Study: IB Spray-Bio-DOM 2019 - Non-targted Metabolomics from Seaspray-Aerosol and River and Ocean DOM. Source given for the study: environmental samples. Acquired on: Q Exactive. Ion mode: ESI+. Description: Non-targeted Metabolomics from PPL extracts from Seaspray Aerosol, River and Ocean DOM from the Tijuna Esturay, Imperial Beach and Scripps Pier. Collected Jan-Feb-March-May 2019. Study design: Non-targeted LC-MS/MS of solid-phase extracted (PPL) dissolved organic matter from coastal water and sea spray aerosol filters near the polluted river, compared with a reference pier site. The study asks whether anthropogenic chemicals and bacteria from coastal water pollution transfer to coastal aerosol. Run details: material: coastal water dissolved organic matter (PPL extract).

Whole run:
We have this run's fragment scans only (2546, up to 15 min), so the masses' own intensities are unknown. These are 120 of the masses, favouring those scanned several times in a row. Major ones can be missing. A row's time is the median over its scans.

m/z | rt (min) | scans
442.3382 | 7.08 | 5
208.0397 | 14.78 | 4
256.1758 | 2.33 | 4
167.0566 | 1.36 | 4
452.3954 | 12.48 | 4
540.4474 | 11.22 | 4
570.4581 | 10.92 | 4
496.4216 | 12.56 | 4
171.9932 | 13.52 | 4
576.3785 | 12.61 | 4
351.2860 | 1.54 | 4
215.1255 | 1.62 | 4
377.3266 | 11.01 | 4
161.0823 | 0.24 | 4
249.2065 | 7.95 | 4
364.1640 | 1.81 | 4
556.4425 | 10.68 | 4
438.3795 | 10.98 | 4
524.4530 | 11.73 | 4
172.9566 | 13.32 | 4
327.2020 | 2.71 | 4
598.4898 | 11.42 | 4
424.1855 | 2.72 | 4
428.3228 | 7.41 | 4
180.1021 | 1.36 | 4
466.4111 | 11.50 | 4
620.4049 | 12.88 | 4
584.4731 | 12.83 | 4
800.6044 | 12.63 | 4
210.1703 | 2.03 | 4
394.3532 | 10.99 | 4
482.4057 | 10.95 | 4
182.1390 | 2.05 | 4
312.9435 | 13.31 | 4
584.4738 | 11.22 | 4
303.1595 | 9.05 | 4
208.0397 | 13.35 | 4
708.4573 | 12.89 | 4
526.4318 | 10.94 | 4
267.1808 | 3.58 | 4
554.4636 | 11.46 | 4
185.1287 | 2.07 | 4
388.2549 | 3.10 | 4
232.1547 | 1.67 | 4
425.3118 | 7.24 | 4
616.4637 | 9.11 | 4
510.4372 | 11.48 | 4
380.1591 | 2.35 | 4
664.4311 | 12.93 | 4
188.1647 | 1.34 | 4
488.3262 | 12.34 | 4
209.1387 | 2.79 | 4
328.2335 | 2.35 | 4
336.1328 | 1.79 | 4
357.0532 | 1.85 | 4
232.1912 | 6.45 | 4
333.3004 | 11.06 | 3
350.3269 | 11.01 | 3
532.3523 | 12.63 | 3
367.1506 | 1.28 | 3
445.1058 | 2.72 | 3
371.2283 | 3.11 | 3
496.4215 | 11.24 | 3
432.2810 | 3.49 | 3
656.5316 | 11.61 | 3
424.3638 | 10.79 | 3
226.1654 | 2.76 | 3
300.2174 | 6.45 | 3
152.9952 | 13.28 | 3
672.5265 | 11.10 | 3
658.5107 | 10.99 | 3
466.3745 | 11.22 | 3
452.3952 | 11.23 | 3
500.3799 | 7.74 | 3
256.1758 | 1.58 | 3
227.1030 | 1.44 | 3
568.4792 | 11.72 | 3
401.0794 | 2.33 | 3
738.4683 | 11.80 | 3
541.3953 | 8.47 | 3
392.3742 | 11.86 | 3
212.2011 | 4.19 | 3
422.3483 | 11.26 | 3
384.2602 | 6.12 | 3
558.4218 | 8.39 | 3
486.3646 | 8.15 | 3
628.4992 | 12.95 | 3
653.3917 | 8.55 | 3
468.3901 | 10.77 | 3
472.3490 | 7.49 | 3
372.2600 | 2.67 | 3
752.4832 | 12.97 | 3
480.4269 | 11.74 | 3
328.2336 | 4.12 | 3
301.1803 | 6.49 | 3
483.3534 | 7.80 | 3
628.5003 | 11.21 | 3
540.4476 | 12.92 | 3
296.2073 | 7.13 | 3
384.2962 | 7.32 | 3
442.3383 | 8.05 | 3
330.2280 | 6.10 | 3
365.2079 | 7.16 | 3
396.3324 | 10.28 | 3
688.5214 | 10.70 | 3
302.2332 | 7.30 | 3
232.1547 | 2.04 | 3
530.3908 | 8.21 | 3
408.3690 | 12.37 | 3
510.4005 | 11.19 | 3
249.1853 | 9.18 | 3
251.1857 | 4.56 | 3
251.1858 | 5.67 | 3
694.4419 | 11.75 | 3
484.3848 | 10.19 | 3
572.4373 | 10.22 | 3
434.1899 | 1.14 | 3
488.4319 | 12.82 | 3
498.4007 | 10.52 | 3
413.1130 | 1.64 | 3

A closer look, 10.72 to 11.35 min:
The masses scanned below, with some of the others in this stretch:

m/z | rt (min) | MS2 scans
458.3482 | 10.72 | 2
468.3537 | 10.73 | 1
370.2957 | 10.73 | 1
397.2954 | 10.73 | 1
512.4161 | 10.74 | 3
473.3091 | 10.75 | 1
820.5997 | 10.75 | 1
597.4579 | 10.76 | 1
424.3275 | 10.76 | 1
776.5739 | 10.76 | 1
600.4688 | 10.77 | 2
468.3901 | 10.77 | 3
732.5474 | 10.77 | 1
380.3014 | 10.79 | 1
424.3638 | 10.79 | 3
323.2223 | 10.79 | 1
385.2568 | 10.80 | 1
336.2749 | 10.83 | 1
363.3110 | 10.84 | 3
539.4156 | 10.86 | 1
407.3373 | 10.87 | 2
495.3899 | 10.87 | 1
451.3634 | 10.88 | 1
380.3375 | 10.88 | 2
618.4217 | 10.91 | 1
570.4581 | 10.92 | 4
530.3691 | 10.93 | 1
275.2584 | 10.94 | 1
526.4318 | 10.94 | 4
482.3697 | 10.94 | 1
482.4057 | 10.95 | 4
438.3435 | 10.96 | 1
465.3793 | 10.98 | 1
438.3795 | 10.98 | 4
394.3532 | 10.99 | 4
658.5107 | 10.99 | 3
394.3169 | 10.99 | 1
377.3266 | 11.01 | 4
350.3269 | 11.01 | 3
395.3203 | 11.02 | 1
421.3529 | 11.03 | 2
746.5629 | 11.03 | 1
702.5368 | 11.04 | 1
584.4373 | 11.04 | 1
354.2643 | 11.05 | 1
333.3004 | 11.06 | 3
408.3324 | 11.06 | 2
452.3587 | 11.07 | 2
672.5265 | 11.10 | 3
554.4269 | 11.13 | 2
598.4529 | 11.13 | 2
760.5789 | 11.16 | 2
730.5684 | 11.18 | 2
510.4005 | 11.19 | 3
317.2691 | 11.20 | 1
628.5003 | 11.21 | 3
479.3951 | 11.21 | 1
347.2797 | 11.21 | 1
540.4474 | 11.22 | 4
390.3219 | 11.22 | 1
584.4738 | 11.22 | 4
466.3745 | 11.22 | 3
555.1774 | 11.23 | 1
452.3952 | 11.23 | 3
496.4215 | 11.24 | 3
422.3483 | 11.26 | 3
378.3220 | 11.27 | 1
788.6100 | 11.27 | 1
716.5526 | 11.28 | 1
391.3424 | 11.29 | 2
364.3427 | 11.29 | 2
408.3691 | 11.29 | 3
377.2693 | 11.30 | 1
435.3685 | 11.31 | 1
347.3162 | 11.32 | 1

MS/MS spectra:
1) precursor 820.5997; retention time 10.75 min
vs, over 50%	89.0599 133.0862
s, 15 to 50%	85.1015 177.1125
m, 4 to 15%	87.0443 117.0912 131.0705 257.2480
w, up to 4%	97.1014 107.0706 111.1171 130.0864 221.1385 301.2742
Likely formula C40H82O15 ([M+NH4]+, ion C40H86NO15+).
Annotated peaks:
m/z 257.2480 C16H33O2+
m/z 177.1125 C8H17O4+
m/z 131.0705 C6H11O3+
m/z 117.0912 C6H13O2+
m/z 89.0599 C4H9O2+
m/z 87.0443 C4H7O2+
m/z 85.1015 C6H13+

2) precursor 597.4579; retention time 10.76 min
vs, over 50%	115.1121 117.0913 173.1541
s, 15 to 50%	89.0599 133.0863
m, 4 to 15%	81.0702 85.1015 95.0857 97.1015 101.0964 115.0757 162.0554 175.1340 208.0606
Composition C31H65O10+; not identified further.
Annotated peaks:
m/z 175.1340 C9H19O3+
m/z 173.1541 C10H21O2+
m/z 117.0913 C6H13O2+
m/z 115.1121 C7H15O+
m/z 115.0757 C6H11O2+
m/z 101.0964 C6H13O+
m/z 97.1015 C7H13+
m/z 95.0857 C7H11+
m/z 89.0599 C4H9O2+
m/z 85.1015 C6H13+
m/z 81.0702 C6H9+

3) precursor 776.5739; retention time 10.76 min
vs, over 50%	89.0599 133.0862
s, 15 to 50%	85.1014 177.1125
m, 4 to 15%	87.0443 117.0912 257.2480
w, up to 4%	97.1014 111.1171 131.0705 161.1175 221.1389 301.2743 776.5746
Likely formula C38H78O14 ([M+NH4]+, ion C38H82NO14+).
Annotated peaks:
m/z 776.5746 C38H82NO14+ precursor
m/z 257.2480 C16H33O2+
m/z 177.1125 C8H17O4+
m/z 117.0912 C6H13O2+
m/z 89.0599 C4H9O2+
m/z 87.0443 C4H7O2+
m/z 85.1014 C6H13+

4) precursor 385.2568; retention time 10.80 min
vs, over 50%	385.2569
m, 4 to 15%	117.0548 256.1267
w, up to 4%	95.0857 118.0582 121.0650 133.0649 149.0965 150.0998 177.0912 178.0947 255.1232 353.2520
Likely formula C19H38O6 ([M+Na]+, ion C19H38NaO6+). This ion alone may not settle the call.
Annotated peaks:
m/z 385.2569 C19H38NaO6+ precursor
m/z 177.0912 C11H13O2+
m/z 149.0965 C10H13O+
m/z 133.0649 C9H9O+
m/z 121.0650 C8H9O+
m/z 117.0548 C5H9O3+
m/z 95.0857 C7H11+

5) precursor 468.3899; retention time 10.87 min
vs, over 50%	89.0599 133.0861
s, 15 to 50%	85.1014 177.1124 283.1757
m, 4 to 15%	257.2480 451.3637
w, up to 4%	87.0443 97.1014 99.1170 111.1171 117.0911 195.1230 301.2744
Likely formula C24H50O7 ([M+NH4]+, ion C24H54NO7+). Likely class: Organooxygen compounds.
Annotated peaks:
m/z 451.3637 C24H51O7+ (loss of NH3)
m/z 283.1757 C12H27O7+
m/z 257.2480 C16H33O2+
m/z 85.1014 C6H13+
Ranked candidates for C24H50O7 [M+NH4]+:
Hexaethylene glycol monododecyl ether, CCCCCCCCCCCCOCCOCCOCCOCCOCCOCCO (0.38)
CCCCCCCCCCC(C)OCCOCCOCCOCCOCCOCCO (in silico) (0.05)
something else (0.57)

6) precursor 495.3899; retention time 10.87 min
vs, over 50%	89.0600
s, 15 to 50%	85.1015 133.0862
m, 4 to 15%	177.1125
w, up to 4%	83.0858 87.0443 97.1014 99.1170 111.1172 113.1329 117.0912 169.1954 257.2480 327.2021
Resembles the [M+H]+ spectrum of Laureth-5 (CCCCCCCCCCCCOCCOCCOCCOCCOCCO, m/z 407.3367); the precursor differs by +C4H8O2. Ion C26H55O8+, neutral C26H54O8. The scaffold is a hypothesis.
Annotated peaks:
m/z 327.2021 C14H31O8+
m/z 257.2480 C16H33O2+
m/z 177.1125 C8H17O4+
m/z 169.1954 C12H25+
m/z 117.0912 C6H13O2+
m/z 113.1329 C8H17+
m/z 111.1172 C8H15+
m/z 99.1170 C7H15+
m/z 97.1014 C7H13+
m/z 89.0600 C4H9O2+
m/z 87.0443 C4H7O2+
m/z 85.1015 C6H13+
m/z 83.0858 C6H11+

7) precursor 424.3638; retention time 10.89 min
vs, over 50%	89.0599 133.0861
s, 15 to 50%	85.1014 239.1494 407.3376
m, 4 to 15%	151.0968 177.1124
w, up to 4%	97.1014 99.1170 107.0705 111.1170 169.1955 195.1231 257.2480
Likely Laureth-5, CCCCCCCCCCCCOCCOCCOCCOCCOCCO or a close isomer (C22H46O6, [M+NH4]+). Likely class: Organooxygen compounds.
Annotated peaks:
m/z 407.3376 C22H47O6+ (loss of NH3)
m/z 239.1494 C10H23O6+
m/z 151.0968 C6H15O4+
m/z 85.1014 C6H13+

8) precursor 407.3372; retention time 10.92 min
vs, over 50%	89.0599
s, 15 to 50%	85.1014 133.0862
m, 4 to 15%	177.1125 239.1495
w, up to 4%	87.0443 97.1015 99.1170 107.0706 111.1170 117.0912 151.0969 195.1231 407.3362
Elutes with scan 7, and the two masses fit one molecule, C22H46O6, as [M+NH4]+ there and [M+H]+ here. [M+H]+, C22H46O6, CCCCCCCCCCCCOCCOCCOCCOCCOCCO, Laureth-5 [level 2] Branching and double-bond position are not determined by this spectrum.
Annotated peaks:
m/z 407.3362 C22H47O6+ precursor
m/z 239.1495 C10H23O6+
m/z 195.1231 C8H19O5+
m/z 151.0969 C6H15O4+
m/z 117.0912 C6H13O2+
m/z 111.1170 C8H15+
m/z 99.1170 C7H15+
m/z 97.1015 C7H13+
m/z 85.1014 C6H13+

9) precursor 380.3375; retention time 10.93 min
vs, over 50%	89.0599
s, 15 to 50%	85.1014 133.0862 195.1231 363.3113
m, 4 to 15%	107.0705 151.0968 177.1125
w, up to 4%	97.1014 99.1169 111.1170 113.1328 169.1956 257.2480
Likely 3,6,9,12-Tetraoxatetracosan-1-ol, CCCCCCCCCCCCOCCOCCOCCOCCO or a close isomer (C20H42O5, [M+NH4]+).
Annotated peaks:
m/z 363.3113 C20H43O5+ (loss of NH3)
m/z 195.1231 C8H19O5+
m/z 151.0968 C6H15O4+
m/z 107.0705 C4H11O3+
m/z 85.1014 C6H13+

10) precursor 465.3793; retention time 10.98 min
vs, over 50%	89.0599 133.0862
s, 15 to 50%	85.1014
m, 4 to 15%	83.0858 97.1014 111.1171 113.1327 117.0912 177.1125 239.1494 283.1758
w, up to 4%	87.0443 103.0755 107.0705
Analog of Laureth-5 (CCCCCCCCCCCCOCCOCCOCCOCCOCCO); mass difference +58.0419, +C3H6O. Formula C25H52O7, [M+H]+. The formula is firmer than the structure.
Annotated peaks:
m/z 239.1494 C10H23O6+
m/z 117.0912 C6H13O2+
m/z 113.1327 C8H17+
m/z 111.1171 C8H15+
m/z 103.0755 C5H11O2+
m/z 97.1014 C7H13+
m/z 87.0443 C4H7O2+
m/z 85.1014 C6H13+
m/z 83.0858 C6H11+

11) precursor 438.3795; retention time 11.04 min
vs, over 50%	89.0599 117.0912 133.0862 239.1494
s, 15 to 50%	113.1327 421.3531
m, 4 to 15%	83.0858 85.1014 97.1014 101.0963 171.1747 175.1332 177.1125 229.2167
[M+NH4]+ of C23H48O6; a weak lead is 2-[2-[2-[2-(2-tridecoxyethoxy)ethoxy]ethoxy]ethoxy]ethanol, CCCCCCCCCCCCCOCCOCCOCCOCCOCCO or something close to it.
Annotated peaks:
m/z 421.3531 C23H49O6+ (loss of NH3)
m/z 239.1494 C10H23O6+
m/z 229.2167 C14H29O2+
m/z 175.1332 C9H19O3+
m/z 171.1747 C11H23O+
m/z 117.0912 C6H13O2+
m/z 113.1327 C8H17+
m/z 101.0963 C6H13O+
m/z 97.1014 C7H13+
m/z 85.1014 C6H13+
m/z 83.0858 C6H11+
Ranked candidates for C23H48O6 [M+NH4]+:
2-[2-[2-[2-(2-tridecoxyethoxy)ethoxy]ethoxy]ethoxy]ethanol, CCCCCCCCCCCCCOCCOCCOCCOCCOCCO (0.29)
something else (0.71)

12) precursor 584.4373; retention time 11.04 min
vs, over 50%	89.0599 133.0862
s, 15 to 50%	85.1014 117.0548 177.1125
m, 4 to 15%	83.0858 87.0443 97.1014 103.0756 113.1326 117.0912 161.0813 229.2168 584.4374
Likely formula C29H58O10 ([M+NH4]+, ion C29H62NO10+).
Annotated peaks:
m/z 584.4374 C29H62NO10+ precursor
m/z 229.2168 C14H29O2+
m/z 177.1125 C8H17O4+
m/z 161.0813 C7H13O4+
m/z 117.0912 C6H13O2+
m/z 117.0548 C5H9O3+
m/z 113.1326 C8H17+
m/z 103.0756 C5H11O2+
m/z 97.1014 C7H13+
m/z 89.0599 C4H9O2+
m/z 87.0443 C4H7O2+
m/z 85.1014 C6H13+
m/z 83.0858 C6H11+
Ranked candidates for C29H58O10 [M+NH4]+:
CCCCCCCCCCCCOCCOCCOCCOCCOCCOCCOCCOCC(=O)OC (0.18)
CCCCCCCCCCOCCOCCOCCOCCOCCOCCOCCOCCC(=O)OCC (0.14)
something else (0.68)

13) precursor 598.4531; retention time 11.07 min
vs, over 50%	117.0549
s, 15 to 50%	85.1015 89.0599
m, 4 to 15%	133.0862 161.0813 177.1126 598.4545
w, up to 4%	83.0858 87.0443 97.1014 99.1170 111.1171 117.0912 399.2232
[M+NH4]+ of C30H60O10; a weak lead is CCCCCCCCCCCCCOCCOCCOCCOCCOCCOCCOCCOCC(=O)OC or something close to it.
Annotated peaks:
m/z 598.4545 C30H64NO10+ precursor
m/z 177.1126 C8H17O4+
m/z 161.0813 C7H13O4+
m/z 117.0549 C5H9O3+
m/z 89.0599 C4H9O2+
m/z 85.1015 C6H13+

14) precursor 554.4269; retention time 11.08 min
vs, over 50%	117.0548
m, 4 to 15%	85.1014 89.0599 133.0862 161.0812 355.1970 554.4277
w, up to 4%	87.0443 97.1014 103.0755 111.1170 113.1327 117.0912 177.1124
[M+NH4]+ of C28H56O9; a weak lead is CCCCCCCCCCCCCOCCOCCOCCOCCOCCOCCOCC(=O)OC or something close to it.
Annotated peaks:
m/z 554.4277 C28H60NO9+ precursor
m/z 355.1970 C15H31O9+
m/z 161.0812 C7H13O4+
m/z 117.0548 C5H9O3+
m/z 89.0599 C4H9O2+
m/z 85.1014 C6H13+

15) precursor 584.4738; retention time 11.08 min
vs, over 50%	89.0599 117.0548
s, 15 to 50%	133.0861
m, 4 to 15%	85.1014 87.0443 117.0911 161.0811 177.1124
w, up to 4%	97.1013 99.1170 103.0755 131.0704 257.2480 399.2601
Likely formula C30H62O9 ([M+NH4]+, ion C30H66NO9+). Likely class: Organooxygen compounds.
Annotated peaks:
m/z 177.1124 C8H17O4+
m/z 161.0811 C7H13O4+
m/z 117.0911 C6H13O2+
m/z 117.0548 C5H9O3+
m/z 89.0599 C4H9O2+
m/z 87.0443 C4H7O2+
m/z 85.1014 C6H13+
Ranked candidates for C30H62O9 [M+NH4]+:
CCCCCCCCCCCCOCCOCCOCCOCCOCCOCCOCCOCCOCC (0.10)
CCCCCCCCCCCCCCOCCOCCOCCOCCOCCOCCOCCOCCO (0.04)
CCCCCCCCCCCCCOCCOCCOCCOCCOCCOCCOCCOCCOC (0.03)
something else (0.83)

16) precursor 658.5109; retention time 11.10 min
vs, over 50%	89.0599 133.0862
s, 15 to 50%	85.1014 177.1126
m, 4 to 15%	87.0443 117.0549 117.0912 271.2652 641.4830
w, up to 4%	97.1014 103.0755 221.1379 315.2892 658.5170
[M+NH4]+ of C33H68O11; a weak lead is C13-Alcohol-10-ethoxylate, CCCCCCCCCCCCCOCCOCCOCCOCCOCCOCCOCCOCCOCCOCCO or something close to it.
Annotated peaks:
m/z 658.5170 C33H72NO11+ precursor
m/z 641.4830 C33H69O11+ (loss of NH3)
m/z 177.1126 C8H17O4+
m/z 117.0912 C6H13O2+
m/z 117.0549 C5H9O3+
m/z 89.0599 C4H9O2+
m/z 87.0443 C4H7O2+
m/z 85.1014 C6H13+
Ranked candidates for C33H68O11 [M+NH4]+:
C13-Alcohol-10-ethoxylate, CCCCCCCCCCCCCOCCOCCOCCOCCOCCOCCOCCOCCOCCOCCO (0.27)
CC(C)CCCCCCCCCCOCCOCCOCCOCCOCCOCCOCCOCCOCCOCCO (0.05)
something else (0.68)

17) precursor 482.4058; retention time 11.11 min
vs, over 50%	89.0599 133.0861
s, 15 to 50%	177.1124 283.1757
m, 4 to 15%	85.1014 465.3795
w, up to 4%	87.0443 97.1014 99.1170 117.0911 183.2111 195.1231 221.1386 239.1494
Comes out with scan 10, and together they fit one molecule, C25H52O7, as [M+H]+ there and [M+NH4]+ here. The ion is then C25H56NO7+.
Annotated peaks:
m/z 465.3795 C25H53O7+ (loss of NH3)
m/z 283.1757 C12H27O7+
m/z 85.1014 C6H13+
Ranked candidates for C25H52O7 [M+NH4]+:
CCCCCCCCCCCCCOCCOCCOCCOCCOCCOCCO (0.27)
CCCCCCCCCCCC(C)OCCOCCOCCOCCOCCOCCO (in silico) (0.08)
something else (0.65)

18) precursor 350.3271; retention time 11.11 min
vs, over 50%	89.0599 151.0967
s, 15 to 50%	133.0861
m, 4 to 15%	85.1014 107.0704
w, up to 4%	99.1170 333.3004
[M+NH4]+ of C19H40O4; a weak lead is 2-[2-(2-tridecoxyethoxy)ethoxy]ethanol, CCCCCCCCCCCCCOCCOCCOCCO or something close to it. Likely class: Organooxygen compounds.
Annotated peaks:
m/z 151.0967 C6H15O4+
m/z 107.0704 C4H11O3+
m/z 85.1014 C6H13+

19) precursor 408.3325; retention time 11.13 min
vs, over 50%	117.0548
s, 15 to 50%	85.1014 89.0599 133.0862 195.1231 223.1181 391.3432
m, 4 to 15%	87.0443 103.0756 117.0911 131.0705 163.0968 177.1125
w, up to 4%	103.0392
Likely methyl 2-[2-[2-(2-dodecoxyethoxy)ethoxy]ethoxy]acetate, CCCCCCCCCCCCOCCOCCOCCOCC(=O)OC or a close isomer (C21H42O6, [M+NH4]+).
Annotated peaks:
m/z 223.1181 C9H19O6+
m/z 195.1231 C8H19O5+
m/z 163.0968 C7H15O4+
m/z 131.0705 C6H11O3+
m/z 117.0911 C6H13O2+
m/z 117.0548 C5H9O3+
m/z 103.0756 C5H11O2+
m/z 87.0443 C4H7O2+
m/z 85.1014 C6H13+

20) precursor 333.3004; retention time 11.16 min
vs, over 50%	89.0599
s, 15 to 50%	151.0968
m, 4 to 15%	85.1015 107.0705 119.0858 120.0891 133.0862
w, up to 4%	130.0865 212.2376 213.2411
Appears at about the same time as scan 18, and together they fit one molecule, C19H40O4, as [M+NH4]+ there and [M+H]+ here. [M+H]+ of C19H40O4; a weak lead is 2-[2-(2-tridecoxyethoxy)ethoxy]ethanol, CCCCCCCCCCCCCOCCOCCOCCO or something close to it.
Annotated peaks:
m/z 151.0968 C6H15O4+
m/z 119.0858 C9H11+
m/z 107.0705 C4H11O3+
m/z 85.1015 C6H13+

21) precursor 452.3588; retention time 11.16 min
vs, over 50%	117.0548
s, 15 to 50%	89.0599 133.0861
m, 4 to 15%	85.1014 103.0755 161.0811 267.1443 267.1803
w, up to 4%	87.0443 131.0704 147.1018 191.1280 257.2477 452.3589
[M+NH4]+ of C23H46O7; a weak lead is CCCCCCCCCCCCOCCOCCOCCOCCOCC(=O)OC or something close to it.
Annotated peaks:
m/z 452.3589 C23H50NO7+ precursor
m/z 267.1803 C12H27O6+
m/z 267.1443 C11H23O7+
m/z 161.0811 C7H13O4+
m/z 117.0548 C5H9O3+
m/z 103.0755 C5H11O2+
m/z 89.0599 C4H9O2+
m/z 85.1014 C6H13+

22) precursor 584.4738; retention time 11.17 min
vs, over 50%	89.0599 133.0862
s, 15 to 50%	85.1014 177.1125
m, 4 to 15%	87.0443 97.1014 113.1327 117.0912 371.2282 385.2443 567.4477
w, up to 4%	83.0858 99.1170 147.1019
[M+NH4]+ of C30H62O9; a weak lead is CCCCCCCCCCCCCCOCCOCCOCCOCCOCCOCCOCCOCCO or something close to it. This scan alone may not settle the call.
Annotated peaks:
m/z 567.4477 C30H63O9+ (loss of NH3)
m/z 385.2443 C17H37O9+
m/z 371.2282 C16H35O9+
m/z 177.1125 C8H17O4+
m/z 117.0912 C6H13O2+
m/z 113.1327 C8H17+
m/z 97.1014 C7H13+
m/z 89.0599 C4H9O2+
m/z 87.0443 C4H7O2+
m/z 85.1014 C6H13+

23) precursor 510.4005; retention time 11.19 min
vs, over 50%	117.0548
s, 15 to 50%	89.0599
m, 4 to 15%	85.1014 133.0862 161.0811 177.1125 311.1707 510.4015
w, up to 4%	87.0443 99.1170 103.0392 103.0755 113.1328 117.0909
[M+NH4]+ of C26H52O8; a weak lead is CCCCCCCCCCCCCOCCOCCOCCOCCOCCOCC(=O)OC or something close to it.
Annotated peaks:
m/z 510.4015 C26H56NO8+ precursor
m/z 311.1707 C13H27O8+
m/z 177.1125 C8H17O4+
m/z 161.0811 C7H13O4+
m/z 117.0548 C5H9O3+
m/z 89.0599 C4H9O2+
m/z 85.1014 C6H13+

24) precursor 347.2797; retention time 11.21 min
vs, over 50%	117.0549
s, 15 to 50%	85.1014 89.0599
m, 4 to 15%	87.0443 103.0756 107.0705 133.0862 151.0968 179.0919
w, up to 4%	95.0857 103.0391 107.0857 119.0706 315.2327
Likely formula C19H38O5 ([M+H]+, ion C19H39O5+).
Annotated peaks:
m/z 179.0919 C7H15O5+
m/z 151.0968 C6H15O4+
m/z 117.0549 C5H9O3+
m/z 107.0705 C4H11O3+
m/z 103.0756 C5H11O2+
m/z 87.0443 C4H7O2+
m/z 85.1014 C6H13+
Ranked candidates for C19H38O5 [M+H]+:
methyl 2-[2-(2-dodecoxyethoxy)ethoxy]acetate, CCCCCCCCCCCCOCCOCCOCC(=O)OC (0.39)
dodecyl 2-[2-(2-methoxyethoxy)ethoxy]acetate, CCCCCCCCCCCCOC(=O)COCCOCCOC (0.04)
something else (0.57)

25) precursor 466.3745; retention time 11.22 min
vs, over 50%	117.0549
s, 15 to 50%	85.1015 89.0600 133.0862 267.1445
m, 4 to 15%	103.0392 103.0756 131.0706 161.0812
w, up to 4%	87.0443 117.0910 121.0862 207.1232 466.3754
[M+NH4]+ of C24H48O7; a weak lead is CCCCCCCCCCCCCOCCOCCOCCOCCOCC(=O)OC or something close to it.
Annotated peaks:
m/z 466.3754 C24H52NO7+ precursor
m/z 267.1445 C11H23O7+
m/z 161.0812 C7H13O4+
m/z 131.0706 C6H11O3+
m/z 117.0549 C5H9O3+
m/z 103.0756 C5H11O2+
m/z 103.0392 C4H7O3+
m/z 85.1015 C6H13+

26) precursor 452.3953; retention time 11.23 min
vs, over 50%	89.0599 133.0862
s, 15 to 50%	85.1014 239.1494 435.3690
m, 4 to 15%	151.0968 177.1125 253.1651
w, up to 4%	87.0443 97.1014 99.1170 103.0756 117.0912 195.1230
[M+NH4]+ of C24H50O6; a weak lead is CCCCCCCCCCCCCCOCCOCCOCCOCCOCCO or something close to it. Likely class: Organooxygen compounds.
Annotated peaks:
m/z 435.3690 C24H51O6+ (loss of NH3)
m/z 253.1651 C11H25O6+
m/z 239.1494 C10H23O6+
m/z 151.0968 C6H15O4+
m/z 85.1014 C6H13+
Ranked candidates for C24H50O6 [M+NH4]+:
CCCCCCCCCCCCCCOCCOCCOCCOCCOCCO (0.42)
something else (0.58)

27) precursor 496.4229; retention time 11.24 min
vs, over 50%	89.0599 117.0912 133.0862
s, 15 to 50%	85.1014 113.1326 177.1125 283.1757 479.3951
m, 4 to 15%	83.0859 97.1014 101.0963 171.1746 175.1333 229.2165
[M+NH4]+ of C26H54O7; a weak lead is 3,6,9,12,15,18-Hexaoxadotriacontan-1-ol, CCCCCCCCCCCCCCOCCOCCOCCOCCOCCOCCO or something close to it.
Annotated peaks:
m/z 479.3951 C26H55O7+ (loss of NH3)
m/z 283.1757 C12H27O7+
m/z 229.2165 C14H29O2+
m/z 175.1333 C9H19O3+
m/z 171.1746 C11H23O+
m/z 117.0912 C6H13O2+
m/z 113.1326 C8H17+
m/z 101.0963 C6H13O+
m/z 97.1014 C7H13+
m/z 85.1014 C6H13+
m/z 83.0859 C6H11+
Ranked candidates for C26H54O7 [M+NH4]+:
3,6,9,12,15,18-Hexaoxadotriacontan-1-ol, CCCCCCCCCCCCCCOCCOCCOCCOCCOCCOCCO (0.43)
something else (0.57)

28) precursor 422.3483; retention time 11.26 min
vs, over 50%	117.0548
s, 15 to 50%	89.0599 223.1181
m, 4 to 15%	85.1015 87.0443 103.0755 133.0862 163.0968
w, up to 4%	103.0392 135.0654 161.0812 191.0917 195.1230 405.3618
[M+NH4]+ of C22H44O6; a weak lead is methyl 2-[2-[2-(2-tridecoxyethoxy)ethoxy]ethoxy]acetate, CCCCCCCCCCCCCOCCOCCOCCOCC(=O)OC or something close to it.
Annotated peaks:
m/z 223.1181 C9H19O6+
m/z 163.0968 C7H15O4+
m/z 117.0548 C5H9O3+
m/z 103.0755 C5H11O2+
m/z 87.0443 C4H7O2+
m/z 85.1015 C6H13+

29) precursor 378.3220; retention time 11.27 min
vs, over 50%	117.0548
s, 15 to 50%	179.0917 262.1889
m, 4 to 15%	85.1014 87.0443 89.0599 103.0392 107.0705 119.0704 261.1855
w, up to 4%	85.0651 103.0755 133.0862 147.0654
Likely formula C20H40O5 ([M+NH4]+, ion C20H44NO5+).
Annotated peaks:
m/z 179.0917 C7H15O5+
m/z 119.0704 C5H11O3+
m/z 117.0548 C5H9O3+
m/z 107.0705 C4H11O3+
m/z 103.0392 C4H7O3+
m/z 87.0443 C4H7O2+
m/z 85.1014 C6H13+
Ranked candidates for C20H40O5 [M+NH4]+:
methyl 2-[2-(2-tridecoxyethoxy)ethoxy]acetate, CCCCCCCCCCCCCOCCOCCOCC(=O)OC (0.36)
something else (0.64)

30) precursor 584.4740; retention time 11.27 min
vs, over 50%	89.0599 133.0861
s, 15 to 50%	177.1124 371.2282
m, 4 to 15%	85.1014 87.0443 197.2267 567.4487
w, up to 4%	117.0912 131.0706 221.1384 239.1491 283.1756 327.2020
[M+NH4]+ of C30H62O9; a weak lead is CCCCCCCCCCCCCCOCCOCCOCCOCCOCCOCCOCCOCCO or something close to it.
Annotated peaks:
m/z 567.4487 C30H63O9+ (loss of NH3)
m/z 371.2282 C16H35O9+
m/z 197.2267 C14H29+
m/z 177.1124 C8H17O4+
m/z 89.0599 C4H9O2+
m/z 87.0443 C4H7O2+
m/z 85.1014 C6H13+
Ranked candidates for C30H62O9 [M+NH4]+:
CCCCCCCCCCCCCCOCCOCCOCCOCCOCCOCCOCCOCCO (0.35)
something else (0.65)

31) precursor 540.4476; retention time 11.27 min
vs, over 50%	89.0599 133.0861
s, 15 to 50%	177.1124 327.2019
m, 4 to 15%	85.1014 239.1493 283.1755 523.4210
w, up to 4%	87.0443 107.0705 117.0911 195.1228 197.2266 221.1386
[M+NH4]+ of C28H58O8; a weak lead is CCCCCCCCCCCCCCOCCOCCOCCOCCOCCOCCOCCO or something close to it.
Annotated peaks:
m/z 523.4210 C28H59O8+ (loss of NH3)
m/z 327.2019 C14H31O8+
m/z 283.1755 C12H27O7+
m/z 239.1493 C10H23O6+
m/z 85.1014 C6H13+
Ranked candidates for C28H58O8 [M+NH4]+:
CCCCCCCCCCCCCCOCCOCCOCCOCCOCCOCCOCCO (0.36)
something else (0.64)

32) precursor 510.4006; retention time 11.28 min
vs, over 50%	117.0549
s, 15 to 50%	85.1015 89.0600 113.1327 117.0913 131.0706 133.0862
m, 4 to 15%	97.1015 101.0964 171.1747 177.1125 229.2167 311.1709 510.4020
Likely formula C26H52O8 ([M+NH4]+, ion C26H56NO8+).
Annotated peaks:
m/z 510.4020 C26H56NO8+ precursor
m/z 311.1709 C13H27O8+
m/z 229.2167 C14H29O2+
m/z 177.1125 C8H17O4+
m/z 171.1747 C11H23O+
m/z 131.0706 C6H11O3+
m/z 117.0913 C6H13O2+
m/z 117.0549 C5H9O3+
m/z 113.1327 C8H17+
m/z 101.0964 C6H13O+
m/z 97.1015 C7H13+
m/z 89.0600 C4H9O2+
m/z 85.1015 C6H13+

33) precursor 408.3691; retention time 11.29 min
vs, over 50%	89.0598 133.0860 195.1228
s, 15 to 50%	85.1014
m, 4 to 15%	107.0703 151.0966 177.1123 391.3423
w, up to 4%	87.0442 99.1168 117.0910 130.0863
[M+NH4]+ of C22H46O5; a weak lead is 2-[2-[2-(2-tetradecoxyethoxy)ethoxy]ethoxy]ethanol, CCCCCCCCCCCCCCOCCOCCOCCOCCO or something close to it.
Annotated peaks:
m/z 391.3423 C22H47O5+ (loss of NH3)
m/z 195.1228 C8H19O5+
m/z 151.0966 C6H15O4+
m/z 107.0703 C4H11O3+
m/z 85.1014 C6H13+
Ranked candidates for C22H46O5 [M+NH4]+:
2-[2-[2-(2-tetradecoxyethoxy)ethoxy]ethoxy]ethanol, CCCCCCCCCCCCCCOCCOCCOCCOCCO (0.38)
something else (0.62)

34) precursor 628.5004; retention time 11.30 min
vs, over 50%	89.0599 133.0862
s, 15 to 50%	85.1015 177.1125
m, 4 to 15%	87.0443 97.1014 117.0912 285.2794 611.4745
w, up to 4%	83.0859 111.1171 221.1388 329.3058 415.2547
Likely formula C32H66O10 ([M+NH4]+, ion C32H70NO10+).
Annotated peaks:
m/z 611.4745 C32H67O10+ (loss of NH3)
m/z 285.2794 C18H37O2+
m/z 177.1125 C8H17O4+
m/z 117.0912 C6H13O2+
m/z 97.1014 C7H13+
m/z 89.0599 C4H9O2+
m/z 87.0443 C4H7O2+
m/z 85.1015 C6H13+

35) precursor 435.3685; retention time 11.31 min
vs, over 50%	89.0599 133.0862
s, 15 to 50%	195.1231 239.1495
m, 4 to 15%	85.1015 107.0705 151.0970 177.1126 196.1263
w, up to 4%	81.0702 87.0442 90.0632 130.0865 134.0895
Comes out with scan 26, and the two masses fit one molecule, C24H50O6, as [M+NH4]+ there and [M+H]+ here. [M+H]+ of C24H50O6; a weak lead is CCCCCCCCCCCCCCOCCOCCOCCOCCOCCO or something close to it.
Annotated peaks:
m/z 239.1495 C10H23O6+
m/z 195.1231 C8H19O5+
m/z 151.0970 C6H15O4+
m/z 107.0705 C4H11O3+
m/z 85.1015 C6H13+

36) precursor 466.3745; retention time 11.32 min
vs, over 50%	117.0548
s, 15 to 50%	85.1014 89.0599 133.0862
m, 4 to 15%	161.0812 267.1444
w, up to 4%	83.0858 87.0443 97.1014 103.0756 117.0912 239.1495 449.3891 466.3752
[M+NH4]+ of C24H48O7; a weak lead is CCCCCCCCCCCCCOCCOCCOCCOCCOCC(=O)OC or something close to it. Likely class: Carboxylic acids and derivatives.
Annotated peaks:
m/z 466.3752 C24H52NO7+ precursor
m/z 267.1444 C11H23O7+
m/z 161.0812 C7H13O4+
m/z 117.0548 C5H9O3+
m/z 85.1014 C6H13+

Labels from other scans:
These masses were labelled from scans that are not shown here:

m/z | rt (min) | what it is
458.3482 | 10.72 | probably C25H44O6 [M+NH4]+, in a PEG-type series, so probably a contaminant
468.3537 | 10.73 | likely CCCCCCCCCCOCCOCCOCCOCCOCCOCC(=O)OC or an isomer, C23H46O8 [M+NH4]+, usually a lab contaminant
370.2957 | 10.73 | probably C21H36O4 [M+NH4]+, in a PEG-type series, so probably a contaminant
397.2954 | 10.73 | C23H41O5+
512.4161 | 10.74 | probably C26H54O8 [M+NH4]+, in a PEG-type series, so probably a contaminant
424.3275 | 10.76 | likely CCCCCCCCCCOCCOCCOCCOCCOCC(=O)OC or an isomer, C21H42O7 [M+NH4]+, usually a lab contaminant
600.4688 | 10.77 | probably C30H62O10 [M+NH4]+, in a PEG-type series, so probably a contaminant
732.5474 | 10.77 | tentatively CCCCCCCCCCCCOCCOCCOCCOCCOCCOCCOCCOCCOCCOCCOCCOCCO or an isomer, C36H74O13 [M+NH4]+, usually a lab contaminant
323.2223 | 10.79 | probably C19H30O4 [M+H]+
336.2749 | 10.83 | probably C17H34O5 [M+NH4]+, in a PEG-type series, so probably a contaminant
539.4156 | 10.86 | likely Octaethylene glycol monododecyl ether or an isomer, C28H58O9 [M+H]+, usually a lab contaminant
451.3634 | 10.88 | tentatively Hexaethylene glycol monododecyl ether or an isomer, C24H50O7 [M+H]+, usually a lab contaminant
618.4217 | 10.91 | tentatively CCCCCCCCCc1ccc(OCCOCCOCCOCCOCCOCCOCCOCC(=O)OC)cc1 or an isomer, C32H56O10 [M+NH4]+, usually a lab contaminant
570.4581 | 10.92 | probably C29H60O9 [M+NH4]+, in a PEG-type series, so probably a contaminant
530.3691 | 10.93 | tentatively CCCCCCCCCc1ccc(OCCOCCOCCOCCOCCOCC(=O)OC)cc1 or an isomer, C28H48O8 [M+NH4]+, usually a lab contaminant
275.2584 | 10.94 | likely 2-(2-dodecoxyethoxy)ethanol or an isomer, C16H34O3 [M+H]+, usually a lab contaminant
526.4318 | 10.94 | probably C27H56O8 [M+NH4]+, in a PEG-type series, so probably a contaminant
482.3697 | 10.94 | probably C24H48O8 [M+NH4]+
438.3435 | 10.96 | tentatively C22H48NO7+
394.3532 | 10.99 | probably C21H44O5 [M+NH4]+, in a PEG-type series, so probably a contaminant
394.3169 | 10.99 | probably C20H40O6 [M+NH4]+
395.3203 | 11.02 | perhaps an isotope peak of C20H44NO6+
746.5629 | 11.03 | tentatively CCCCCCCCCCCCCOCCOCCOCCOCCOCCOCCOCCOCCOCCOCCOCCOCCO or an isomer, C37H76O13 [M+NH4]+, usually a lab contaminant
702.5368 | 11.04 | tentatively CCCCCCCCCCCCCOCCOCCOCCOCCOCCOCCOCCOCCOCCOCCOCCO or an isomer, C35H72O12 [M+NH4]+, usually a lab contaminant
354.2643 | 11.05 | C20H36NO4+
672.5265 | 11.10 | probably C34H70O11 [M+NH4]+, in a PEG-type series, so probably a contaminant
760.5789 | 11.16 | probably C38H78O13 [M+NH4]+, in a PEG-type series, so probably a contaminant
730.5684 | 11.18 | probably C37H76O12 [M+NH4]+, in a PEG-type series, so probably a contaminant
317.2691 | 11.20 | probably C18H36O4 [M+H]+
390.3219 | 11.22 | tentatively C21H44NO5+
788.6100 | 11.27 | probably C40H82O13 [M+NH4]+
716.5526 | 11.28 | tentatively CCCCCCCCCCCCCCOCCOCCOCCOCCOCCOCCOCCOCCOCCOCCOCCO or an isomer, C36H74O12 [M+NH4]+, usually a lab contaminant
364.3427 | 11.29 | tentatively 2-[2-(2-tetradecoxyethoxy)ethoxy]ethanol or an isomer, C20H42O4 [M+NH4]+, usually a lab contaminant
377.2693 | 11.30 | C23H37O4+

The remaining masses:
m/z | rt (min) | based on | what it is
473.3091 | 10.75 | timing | probably [M+Na]+ of the molecule that gives 468.3537 (likely CCCCCCCCCCOCCOCCOCCOCCOCCOCC(=O)OC or an isomer), usually a lab contaminant
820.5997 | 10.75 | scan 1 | probably C40H82O15 [M+NH4]+, in a PEG-type series, so probably a contaminant
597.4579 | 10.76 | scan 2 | C31H65O10+
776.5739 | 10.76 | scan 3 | probably C38H78O14 [M+NH4]+, in a PEG-type series, so probably a contaminant
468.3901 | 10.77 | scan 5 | probably C24H50O7 [M+NH4]+, in a PEG-type series, so probably a contaminant
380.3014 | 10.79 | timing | probably [M+NH4]+ of the molecule that gives 385.2568 (C19H38O6)
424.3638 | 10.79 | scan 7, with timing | probably [M+NH4]+ of the molecule that gives 407.3373 (putatively Laureth-5 or an isomer), usually a lab contaminant
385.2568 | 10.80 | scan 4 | probably C19H38O6 [M+Na]+
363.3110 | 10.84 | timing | probably [M+H]+ of the molecule that gives 380.3375 (likely 3,6,9,12-Tetraoxatetracosan-1-ol or an isomer), usually a lab contaminant
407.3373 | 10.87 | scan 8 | putatively Laureth-5 or an isomer, C22H46O6 [M+H]+, usually a lab contaminant
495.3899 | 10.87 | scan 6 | probably C26H54O8 [M+H]+, in a PEG-type series, so probably a contaminant
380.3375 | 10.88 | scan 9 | likely 3,6,9,12-Tetraoxatetracosan-1-ol or an isomer, C20H42O5 [M+NH4]+, usually a lab contaminant
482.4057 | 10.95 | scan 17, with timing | probably [M+NH4]+ of the molecule that gives 465.3793 (C25H52O7)
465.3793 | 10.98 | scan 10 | probably C25H52O7 [M+H]+
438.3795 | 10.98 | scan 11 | tentatively 2-[2-[2-[2-(2-tridecoxyethoxy)ethoxy]ethoxy]ethoxy]ethanol or an isomer, C23H48O6 [M+NH4]+, usually a lab contaminant
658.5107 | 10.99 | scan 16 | tentatively C13-Alcohol-10-ethoxylate or an isomer, C33H68O11 [M+NH4]+, usually a lab contaminant
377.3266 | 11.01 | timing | probably [M+H]+ of the molecule that gives 394.3532 (C21H44O5), in a PEG-type series, so probably a contaminant
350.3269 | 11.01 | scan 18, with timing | probably [M+NH4]+ of the molecule that gives 333.3004 (tentatively 2-[2-(2-tridecoxyethoxy)ethoxy]ethanol or an isomer), usually a lab contaminant
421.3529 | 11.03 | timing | probably [M+H]+ of the molecule that gives 438.3795 (C23H48O6), usually a lab contaminant
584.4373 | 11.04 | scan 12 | probably C29H58O10 [M+NH4]+, in a PEG-type series, so probably a contaminant
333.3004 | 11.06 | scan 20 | tentatively 2-[2-(2-tridecoxyethoxy)ethoxy]ethanol or an isomer, C19H40O4 [M+H]+, usually a lab contaminant
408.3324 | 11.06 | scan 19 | likely methyl 2-[2-[2-(2-dodecoxyethoxy)ethoxy]ethoxy]acetate or an isomer, C21H42O6 [M+NH4]+, usually a lab contaminant
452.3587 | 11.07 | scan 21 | tentatively CCCCCCCCCCCCOCCOCCOCCOCCOCC(=O)OC or an isomer, C23H46O7 [M+NH4]+, usually a lab contaminant
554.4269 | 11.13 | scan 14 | tentatively CCCCCCCCCCCCCOCCOCCOCCOCCOCCOCCOCC(=O)OC or an isomer, C28H56O9 [M+NH4]+, usually a lab contaminant
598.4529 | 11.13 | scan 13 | tentatively CCCCCCCCCCCCCOCCOCCOCCOCCOCCOCCOCCOCC(=O)OC or an isomer, C30H60O10 [M+NH4]+, usually a lab contaminant
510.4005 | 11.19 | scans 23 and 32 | tentatively CCCCCCCCCCCCCOCCOCCOCCOCCOCCOCC(=O)OC or an isomer, C26H52O8 [M+NH4]+, usually a lab contaminant
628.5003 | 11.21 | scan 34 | probably C32H66O10 [M+NH4]+, in a PEG-type series, so probably a contaminant
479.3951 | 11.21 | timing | probably [M+H]+ of the molecule that gives 496.4215 (tentatively 3,6,9,12,15,18-Hexaoxadotriacontan-1-ol or an isomer), usually a lab contaminant
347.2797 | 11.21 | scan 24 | probably C19H38O5 [M+H]+
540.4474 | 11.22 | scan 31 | tentatively CCCCCCCCCCCCCCOCCOCCOCCOCCOCCOCCOCCO or an isomer, C28H58O8 [M+NH4]+, usually a lab contaminant
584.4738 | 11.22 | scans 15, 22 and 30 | tentatively CCCCCCCCCCCCCCOCCOCCOCCOCCOCCOCCOCCOCCO or an isomer, C30H62O9 [M+NH4]+, usually a lab contaminant
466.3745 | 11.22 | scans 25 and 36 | tentatively CCCCCCCCCCCCCOCCOCCOCCOCCOCC(=O)OC or an isomer, C24H48O7 [M+NH4]+, usually a lab contaminant
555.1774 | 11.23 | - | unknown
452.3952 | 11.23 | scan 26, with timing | probably [M+NH4]+ of the molecule that gives 435.3685 (tentatively CCCCCCCCCCCCCCOCCOCCOCCOCCOCCO or an isomer), usually a lab contaminant
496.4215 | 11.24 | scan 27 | tentatively 3,6,9,12,15,18-Hexaoxadotriacontan-1-ol or an isomer, C26H54O7 [M+NH4]+, usually a lab contaminant
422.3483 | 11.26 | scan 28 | tentatively methyl 2-[2-[2-(2-tridecoxyethoxy)ethoxy]ethoxy]acetate or an isomer, C22H44O6 [M+NH4]+, usually a lab contaminant
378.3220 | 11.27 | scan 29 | probably C20H40O5 [M+NH4]+, in a PEG-type series, so probably a contaminant
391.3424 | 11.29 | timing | probably [M+H]+ of the molecule that gives 408.3691 (C22H46O5), usually a lab contaminant
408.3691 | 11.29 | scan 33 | tentatively 2-[2-[2-(2-tetradecoxyethoxy)ethoxy]ethoxy]ethanol or an isomer, C22H46O5 [M+NH4]+, usually a lab contaminant
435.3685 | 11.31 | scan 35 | tentatively CCCCCCCCCCCCCCOCCOCCOCCOCCOCCO or an isomer, C24H50O6 [M+H]+, usually a lab contaminant
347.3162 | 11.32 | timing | probably [M+H]+ of the molecule that gives 364.3427 (tentatively 2-[2-(2-tetradecoxyethoxy)ethoxy]ethanol or an isomer), usually a lab contaminant

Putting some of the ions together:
- At 10.73 min, 2 masses probably come from one molecule, likely CCCCCCCCCCOCCOCCOCCOCCOCCOCC(=O)OC or an isomer (C23H46O8), usually a lab contaminant: 468.3537 [M+NH4]+ and 473.3091 [M+Na]+.
- At 10.80 min, 2 masses probably come from one molecule, C19H38O6: 385.2568 [M+Na]+ and 380.3014 [M+NH4]+.
- At 10.87 min, 2 masses probably come from one molecule, putatively Laureth-5 or an isomer (C22H46O6), usually a lab contaminant: 407.3373 [M+H]+ and 424.3638 [M+NH4]+.
- At 10.88 min, 2 masses probably come from one molecule, likely 3,6,9,12-Tetraoxatetracosan-1-ol or an isomer (C20H42O5), usually a lab contaminant: 380.3375 [M+NH4]+ and 363.3110 [M+H]+.
- At 10.98 min, 2 masses probably come from one molecule, C25H52O7: 465.3793 [M+H]+ and 482.4057 [M+NH4]+.
- At 10.98 min, 2 masses probably come from one molecule, tentatively 2-[2-[2-[2-(2-tridecoxyethoxy)ethoxy]ethoxy]ethoxy]ethanol or an isomer (C23H48O6), usually a lab contaminant: 438.3795 [M+NH4]+ and 421.3529 [M+H]+.
- At 10.99 min, 2 masses probably come from one molecule, C21H44O5, in a PEG-type series, so probably a contaminant: 394.3532 [M+NH4]+ and 377.3266 [M+H]+.
- At 11.06 min, 2 masses probably come from one molecule, tentatively 2-[2-(2-tridecoxyethoxy)ethoxy]ethanol or an isomer (C19H40O4), usually a lab contaminant: 333.3004 [M+H]+ and 350.3269 [M+NH4]+.
- At 11.24 min, 2 masses probably come from one molecule, tentatively 3,6,9,12,15,18-Hexaoxadotriacontan-1-ol or an isomer (C26H54O7), usually a lab contaminant: 496.4215 [M+NH4]+ and 479.3951 [M+H]+.
- At 11.29 min, 2 masses probably come from one molecule, tentatively 2-[2-(2-tetradecoxyethoxy)ethoxy]ethanol or an isomer (C20H42O4), usually a lab contaminant: 364.3427 [M+NH4]+ and 347.3162 [M+H]+.
- At 11.29 min, 2 masses probably come from one molecule, tentatively 2-[2-[2-(2-tetradecoxyethoxy)ethoxy]ethoxy]ethanol or an isomer (C22H46O5), usually a lab contaminant: 408.3691 [M+NH4]+ and 391.3424 [M+H]+.
- At 11.31 min, 2 masses probably come from one molecule, tentatively CCCCCCCCCCCCCCOCCOCCOCCOCCOCCO or an isomer (C24H50O6), usually a lab contaminant: 435.3685 [M+H]+ and 452.3952 [M+NH4]+.